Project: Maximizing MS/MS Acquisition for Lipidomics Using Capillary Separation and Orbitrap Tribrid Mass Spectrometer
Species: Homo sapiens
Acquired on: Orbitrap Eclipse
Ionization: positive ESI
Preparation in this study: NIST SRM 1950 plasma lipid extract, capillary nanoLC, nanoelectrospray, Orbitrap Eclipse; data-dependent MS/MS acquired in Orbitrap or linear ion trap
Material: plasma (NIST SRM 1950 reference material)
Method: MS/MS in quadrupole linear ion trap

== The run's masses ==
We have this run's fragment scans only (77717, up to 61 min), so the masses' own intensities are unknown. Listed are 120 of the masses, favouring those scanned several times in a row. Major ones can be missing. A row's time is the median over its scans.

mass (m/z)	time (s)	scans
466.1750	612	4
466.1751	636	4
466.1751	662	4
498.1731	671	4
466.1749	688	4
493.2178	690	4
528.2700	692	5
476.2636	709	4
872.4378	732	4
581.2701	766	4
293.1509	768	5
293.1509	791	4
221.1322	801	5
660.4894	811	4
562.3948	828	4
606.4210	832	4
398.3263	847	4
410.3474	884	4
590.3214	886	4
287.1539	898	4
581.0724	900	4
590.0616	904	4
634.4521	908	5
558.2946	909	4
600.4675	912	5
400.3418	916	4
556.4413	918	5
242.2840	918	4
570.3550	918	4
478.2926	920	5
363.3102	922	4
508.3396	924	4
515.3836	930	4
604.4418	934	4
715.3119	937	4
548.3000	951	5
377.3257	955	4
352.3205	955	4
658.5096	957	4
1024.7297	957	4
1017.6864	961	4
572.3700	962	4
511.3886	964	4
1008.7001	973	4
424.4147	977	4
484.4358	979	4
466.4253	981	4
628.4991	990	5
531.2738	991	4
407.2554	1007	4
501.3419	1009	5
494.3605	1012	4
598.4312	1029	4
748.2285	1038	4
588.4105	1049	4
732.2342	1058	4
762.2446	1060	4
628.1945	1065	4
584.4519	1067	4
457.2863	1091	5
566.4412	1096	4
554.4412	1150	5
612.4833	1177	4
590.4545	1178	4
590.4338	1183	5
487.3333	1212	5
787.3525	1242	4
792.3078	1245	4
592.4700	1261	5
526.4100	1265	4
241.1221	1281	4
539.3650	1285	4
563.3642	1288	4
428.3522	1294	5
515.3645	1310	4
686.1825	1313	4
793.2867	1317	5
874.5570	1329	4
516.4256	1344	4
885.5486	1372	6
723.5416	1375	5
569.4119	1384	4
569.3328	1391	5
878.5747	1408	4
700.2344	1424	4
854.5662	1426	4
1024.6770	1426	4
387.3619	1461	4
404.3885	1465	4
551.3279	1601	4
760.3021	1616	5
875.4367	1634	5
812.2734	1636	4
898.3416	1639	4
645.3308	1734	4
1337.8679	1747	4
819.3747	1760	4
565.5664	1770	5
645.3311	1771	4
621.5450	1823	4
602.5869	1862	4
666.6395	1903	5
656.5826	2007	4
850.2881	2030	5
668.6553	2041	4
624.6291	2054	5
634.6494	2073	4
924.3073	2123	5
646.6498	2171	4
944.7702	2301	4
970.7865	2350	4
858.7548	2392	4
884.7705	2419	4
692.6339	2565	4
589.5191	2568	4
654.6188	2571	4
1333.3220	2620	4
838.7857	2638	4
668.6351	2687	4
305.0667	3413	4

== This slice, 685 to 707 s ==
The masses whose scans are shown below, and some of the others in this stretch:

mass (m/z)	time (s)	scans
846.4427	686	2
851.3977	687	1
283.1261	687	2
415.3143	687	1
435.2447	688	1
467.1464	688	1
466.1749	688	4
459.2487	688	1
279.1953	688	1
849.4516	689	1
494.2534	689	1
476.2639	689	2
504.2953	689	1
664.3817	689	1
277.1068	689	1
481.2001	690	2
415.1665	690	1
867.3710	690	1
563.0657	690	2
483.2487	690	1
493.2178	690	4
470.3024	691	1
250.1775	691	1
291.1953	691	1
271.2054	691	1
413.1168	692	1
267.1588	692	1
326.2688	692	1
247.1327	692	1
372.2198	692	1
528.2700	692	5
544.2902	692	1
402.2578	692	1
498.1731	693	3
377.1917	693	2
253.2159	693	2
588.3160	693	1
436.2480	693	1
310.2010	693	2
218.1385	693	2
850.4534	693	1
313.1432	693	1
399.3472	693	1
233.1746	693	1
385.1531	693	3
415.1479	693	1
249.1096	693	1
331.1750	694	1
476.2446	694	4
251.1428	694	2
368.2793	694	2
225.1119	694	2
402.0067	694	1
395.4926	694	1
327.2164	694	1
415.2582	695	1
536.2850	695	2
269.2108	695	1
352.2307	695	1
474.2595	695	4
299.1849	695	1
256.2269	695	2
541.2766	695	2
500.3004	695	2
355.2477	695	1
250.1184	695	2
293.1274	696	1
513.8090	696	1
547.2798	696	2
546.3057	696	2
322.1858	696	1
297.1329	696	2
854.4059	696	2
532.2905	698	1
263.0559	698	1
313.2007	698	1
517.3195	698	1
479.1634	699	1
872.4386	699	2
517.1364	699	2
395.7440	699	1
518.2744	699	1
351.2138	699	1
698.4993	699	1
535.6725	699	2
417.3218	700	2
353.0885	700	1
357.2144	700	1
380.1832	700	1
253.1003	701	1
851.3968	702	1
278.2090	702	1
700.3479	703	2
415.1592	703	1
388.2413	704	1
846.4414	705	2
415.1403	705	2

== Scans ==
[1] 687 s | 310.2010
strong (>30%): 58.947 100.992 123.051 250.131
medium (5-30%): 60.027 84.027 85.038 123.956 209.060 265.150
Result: Best ion formula, uncertain: C17H28NO4+. Much of the strong signal is not assigned to this ion.

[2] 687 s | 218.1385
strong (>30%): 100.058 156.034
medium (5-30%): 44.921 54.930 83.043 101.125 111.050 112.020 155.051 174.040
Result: Best ion formula, uncertain: C10H20NO4+. Much of the strong signal is not assigned to this ion.

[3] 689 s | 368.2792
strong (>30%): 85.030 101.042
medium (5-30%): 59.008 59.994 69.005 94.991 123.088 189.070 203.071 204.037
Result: Best ion formula, uncertain: C21H38NO4+. Much of the strong signal is not assigned to this ion.

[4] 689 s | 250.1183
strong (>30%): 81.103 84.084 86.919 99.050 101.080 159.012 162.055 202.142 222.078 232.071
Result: Unassigned.

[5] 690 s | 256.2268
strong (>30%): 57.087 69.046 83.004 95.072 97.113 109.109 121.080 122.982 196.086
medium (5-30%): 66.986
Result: Best ion formula, uncertain: C15H30NO2+. Much of the strong signal is not assigned to this ion.

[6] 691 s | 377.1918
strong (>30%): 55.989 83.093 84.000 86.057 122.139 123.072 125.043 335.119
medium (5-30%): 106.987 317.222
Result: No annotation.

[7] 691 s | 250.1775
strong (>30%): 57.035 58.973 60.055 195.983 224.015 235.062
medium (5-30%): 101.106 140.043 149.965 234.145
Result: Best ion formula, uncertain: C13H25NNaO2+. This ion alone may not settle the call. Much of the strong signal is not assigned to this ion.

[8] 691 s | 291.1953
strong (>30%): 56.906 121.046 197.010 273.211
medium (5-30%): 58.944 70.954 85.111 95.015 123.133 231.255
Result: No annotation.

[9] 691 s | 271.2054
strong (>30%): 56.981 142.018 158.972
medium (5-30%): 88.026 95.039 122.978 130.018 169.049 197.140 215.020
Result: Unknown.

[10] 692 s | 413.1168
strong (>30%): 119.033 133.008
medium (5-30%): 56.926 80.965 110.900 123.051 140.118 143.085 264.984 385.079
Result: Unknown.

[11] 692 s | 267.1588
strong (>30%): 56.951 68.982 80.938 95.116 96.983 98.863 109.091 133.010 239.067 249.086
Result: Best ion formula, uncertain: C15H23O4+. Much of the strong signal is not assigned to this ion.

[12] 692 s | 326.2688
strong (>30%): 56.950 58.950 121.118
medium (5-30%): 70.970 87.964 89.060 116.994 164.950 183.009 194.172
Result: Best ion formula, uncertain: C19H36NO3+. Much of the strong signal is not assigned to this ion.

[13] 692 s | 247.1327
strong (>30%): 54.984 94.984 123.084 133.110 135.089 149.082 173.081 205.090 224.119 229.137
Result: Unknown.

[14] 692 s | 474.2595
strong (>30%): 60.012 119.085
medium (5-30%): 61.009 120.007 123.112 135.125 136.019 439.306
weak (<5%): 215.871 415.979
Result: Candidate ion formulas, none certain: C21H42NNaO7P+ 0.29.

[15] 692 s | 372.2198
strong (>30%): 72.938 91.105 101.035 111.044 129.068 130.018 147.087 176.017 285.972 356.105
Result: No confident match or formula.

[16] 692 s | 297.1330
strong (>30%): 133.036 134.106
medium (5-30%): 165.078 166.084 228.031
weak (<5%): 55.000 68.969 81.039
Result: Best ion formula, uncertain: C15H21O6+. This ion alone may not settle the call. Much of the strong signal is not assigned to this ion.

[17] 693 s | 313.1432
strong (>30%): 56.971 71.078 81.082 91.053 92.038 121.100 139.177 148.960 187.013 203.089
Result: Best ion formula, uncertain: C19H21O4+. Much of the strong signal is not assigned to this ion.

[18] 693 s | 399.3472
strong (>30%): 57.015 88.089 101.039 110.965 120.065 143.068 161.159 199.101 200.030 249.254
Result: Best ion formula, uncertain: C24H47O4+. This scan alone may not settle the call. Much of the strong signal is not assigned to this ion.

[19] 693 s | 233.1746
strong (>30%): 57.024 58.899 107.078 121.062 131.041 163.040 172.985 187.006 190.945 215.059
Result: No confident match or formula.

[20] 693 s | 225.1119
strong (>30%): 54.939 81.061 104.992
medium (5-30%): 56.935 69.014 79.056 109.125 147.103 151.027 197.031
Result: The ion is C12H17O4+. This scan alone may not settle the call.

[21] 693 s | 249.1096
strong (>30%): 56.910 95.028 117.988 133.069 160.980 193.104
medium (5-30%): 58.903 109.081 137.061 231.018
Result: The ion is C12H18NaO4+. This ion alone may not settle the call. Much of the strong signal is not assigned to this ion.

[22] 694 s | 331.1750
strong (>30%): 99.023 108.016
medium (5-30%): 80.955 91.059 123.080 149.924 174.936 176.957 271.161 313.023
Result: No annotation.

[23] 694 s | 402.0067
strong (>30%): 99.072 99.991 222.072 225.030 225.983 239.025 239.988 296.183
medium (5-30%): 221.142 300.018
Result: Unassigned.

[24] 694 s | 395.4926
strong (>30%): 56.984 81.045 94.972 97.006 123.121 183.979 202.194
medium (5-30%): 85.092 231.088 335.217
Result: No confident match or formula.

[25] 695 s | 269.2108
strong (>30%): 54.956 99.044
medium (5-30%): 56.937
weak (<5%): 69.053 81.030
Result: Best ion formula, uncertain: C16H29O3+. Confidence 0.68.
Fragment ions:
- 99.044 C5H7O2+ (C11H22O lost)

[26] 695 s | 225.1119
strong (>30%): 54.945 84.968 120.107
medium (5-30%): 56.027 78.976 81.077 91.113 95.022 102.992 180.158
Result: The ion is C12H17O4+. This scan alone may not settle the call. Much of the strong signal is not assigned to this ion.

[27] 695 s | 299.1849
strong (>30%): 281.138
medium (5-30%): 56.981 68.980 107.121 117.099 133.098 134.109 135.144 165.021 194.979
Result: Unassigned.

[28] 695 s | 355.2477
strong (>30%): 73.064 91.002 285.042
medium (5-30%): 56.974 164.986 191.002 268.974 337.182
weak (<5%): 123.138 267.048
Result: Best ion formula, uncertain: C20H35O5+.

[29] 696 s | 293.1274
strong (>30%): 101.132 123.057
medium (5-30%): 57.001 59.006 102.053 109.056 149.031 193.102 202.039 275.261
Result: No annotation.

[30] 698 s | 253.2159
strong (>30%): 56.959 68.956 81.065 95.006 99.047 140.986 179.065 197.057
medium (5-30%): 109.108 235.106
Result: Not annotated.

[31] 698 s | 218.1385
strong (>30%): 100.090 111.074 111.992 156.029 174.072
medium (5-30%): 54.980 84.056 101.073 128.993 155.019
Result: Best ion formula, uncertain: C10H20NO4+. Much of the strong signal is not assigned to this ion.

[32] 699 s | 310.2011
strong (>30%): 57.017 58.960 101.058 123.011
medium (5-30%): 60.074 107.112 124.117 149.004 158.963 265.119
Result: Best ion formula, uncertain: C17H28NO4+. Much of the strong signal is not assigned to this ion.

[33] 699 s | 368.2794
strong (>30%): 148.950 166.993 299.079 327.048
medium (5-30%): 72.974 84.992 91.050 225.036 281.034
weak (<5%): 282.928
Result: Best ion formula, uncertain: C21H38NO4+. Much of the strong signal is not assigned to this ion.

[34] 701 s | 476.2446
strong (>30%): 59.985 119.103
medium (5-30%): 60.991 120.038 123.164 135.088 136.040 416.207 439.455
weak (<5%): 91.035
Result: Likely siloxane background ion. This scan alone may not settle the call. Confidence 0.93.

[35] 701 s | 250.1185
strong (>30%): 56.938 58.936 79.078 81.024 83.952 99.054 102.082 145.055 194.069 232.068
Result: Not annotated.

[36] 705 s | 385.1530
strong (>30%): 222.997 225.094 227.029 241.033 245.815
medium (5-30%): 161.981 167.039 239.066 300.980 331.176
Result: Unknown.

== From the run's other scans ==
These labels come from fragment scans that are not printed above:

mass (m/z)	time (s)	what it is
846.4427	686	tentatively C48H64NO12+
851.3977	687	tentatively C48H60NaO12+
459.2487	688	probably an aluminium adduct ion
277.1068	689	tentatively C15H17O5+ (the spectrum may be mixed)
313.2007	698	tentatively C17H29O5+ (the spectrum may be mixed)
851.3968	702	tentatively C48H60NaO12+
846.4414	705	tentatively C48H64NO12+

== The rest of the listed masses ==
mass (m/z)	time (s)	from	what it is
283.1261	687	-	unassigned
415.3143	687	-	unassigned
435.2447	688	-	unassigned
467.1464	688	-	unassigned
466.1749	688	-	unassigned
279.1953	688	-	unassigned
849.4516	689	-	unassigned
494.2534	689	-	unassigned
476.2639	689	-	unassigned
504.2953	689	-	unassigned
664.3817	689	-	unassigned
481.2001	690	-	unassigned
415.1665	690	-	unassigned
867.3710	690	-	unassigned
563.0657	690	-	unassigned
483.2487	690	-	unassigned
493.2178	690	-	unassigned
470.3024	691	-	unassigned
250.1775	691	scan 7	tentatively C13H25NNaO2+ (the spectrum may be mixed)
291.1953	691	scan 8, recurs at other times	unassigned (perhaps background, or a peak's tail)
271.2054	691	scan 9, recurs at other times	unassigned (perhaps background, or a peak's tail)
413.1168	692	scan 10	unassigned
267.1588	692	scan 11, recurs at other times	tentatively C15H23O4+ (the spectrum may be mixed) (perhaps background, or a peak's tail)
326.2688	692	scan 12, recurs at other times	tentatively C19H36NO3+ (the spectrum may be mixed) (perhaps background, or a peak's tail)
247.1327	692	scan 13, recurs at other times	unassigned (perhaps background, or a peak's tail)
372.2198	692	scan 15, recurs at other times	unassigned (perhaps background, or a peak's tail)
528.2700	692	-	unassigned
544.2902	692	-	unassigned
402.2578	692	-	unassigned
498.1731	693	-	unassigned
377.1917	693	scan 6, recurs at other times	unassigned (perhaps background, or a peak's tail)
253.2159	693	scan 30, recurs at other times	unassigned (perhaps background, or a peak's tail)
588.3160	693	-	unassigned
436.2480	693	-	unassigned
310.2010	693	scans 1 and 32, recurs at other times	tentatively C17H28NO4+ (the spectrum may be mixed) (perhaps background, or a peak's tail)
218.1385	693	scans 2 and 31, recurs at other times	tentatively C10H20NO4+ (the spectrum may be mixed) (perhaps background, or a peak's tail)
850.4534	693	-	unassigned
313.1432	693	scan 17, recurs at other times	tentatively C19H21O4+ (the spectrum may be mixed) (perhaps background, or a peak's tail)
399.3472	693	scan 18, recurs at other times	tentatively C24H47O4+ (the spectrum may be mixed) (perhaps background, or a peak's tail)
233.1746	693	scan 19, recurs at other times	unassigned (perhaps background, or a peak's tail)
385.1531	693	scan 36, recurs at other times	unassigned (perhaps background, or a peak's tail)
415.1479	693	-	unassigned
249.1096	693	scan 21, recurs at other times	probably C12H18NaO4+ (the spectrum may be mixed) (perhaps background, or a peak's tail)
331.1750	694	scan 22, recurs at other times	unassigned (perhaps background, or a peak's tail)
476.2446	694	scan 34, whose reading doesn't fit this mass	unassigned
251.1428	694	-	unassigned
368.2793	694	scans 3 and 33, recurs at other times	tentatively C21H38NO4+ (the spectrum may be mixed) (perhaps background, or a peak's tail)
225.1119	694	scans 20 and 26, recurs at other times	probably C12H17O4+ (perhaps background, or a peak's tail)
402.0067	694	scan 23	unassigned
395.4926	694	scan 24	unassigned
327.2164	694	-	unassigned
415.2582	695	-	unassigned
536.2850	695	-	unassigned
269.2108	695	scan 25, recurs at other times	tentatively C16H29O3+ (perhaps background, or a peak's tail)
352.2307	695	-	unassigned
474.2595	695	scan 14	unassigned
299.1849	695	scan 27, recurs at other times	unassigned (perhaps background, or a peak's tail)
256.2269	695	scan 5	tentatively C15H30NO2+ (the spectrum may be mixed)
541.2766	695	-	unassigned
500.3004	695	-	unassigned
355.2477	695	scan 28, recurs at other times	tentatively C20H35O5+ (perhaps background, or a peak's tail)
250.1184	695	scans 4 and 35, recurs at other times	unassigned (perhaps background, or a peak's tail)
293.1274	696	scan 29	unassigned
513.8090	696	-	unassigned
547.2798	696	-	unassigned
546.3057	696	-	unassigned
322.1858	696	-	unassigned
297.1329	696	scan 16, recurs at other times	tentatively C15H21O6+ (the spectrum may be mixed) (perhaps background, or a peak's tail)
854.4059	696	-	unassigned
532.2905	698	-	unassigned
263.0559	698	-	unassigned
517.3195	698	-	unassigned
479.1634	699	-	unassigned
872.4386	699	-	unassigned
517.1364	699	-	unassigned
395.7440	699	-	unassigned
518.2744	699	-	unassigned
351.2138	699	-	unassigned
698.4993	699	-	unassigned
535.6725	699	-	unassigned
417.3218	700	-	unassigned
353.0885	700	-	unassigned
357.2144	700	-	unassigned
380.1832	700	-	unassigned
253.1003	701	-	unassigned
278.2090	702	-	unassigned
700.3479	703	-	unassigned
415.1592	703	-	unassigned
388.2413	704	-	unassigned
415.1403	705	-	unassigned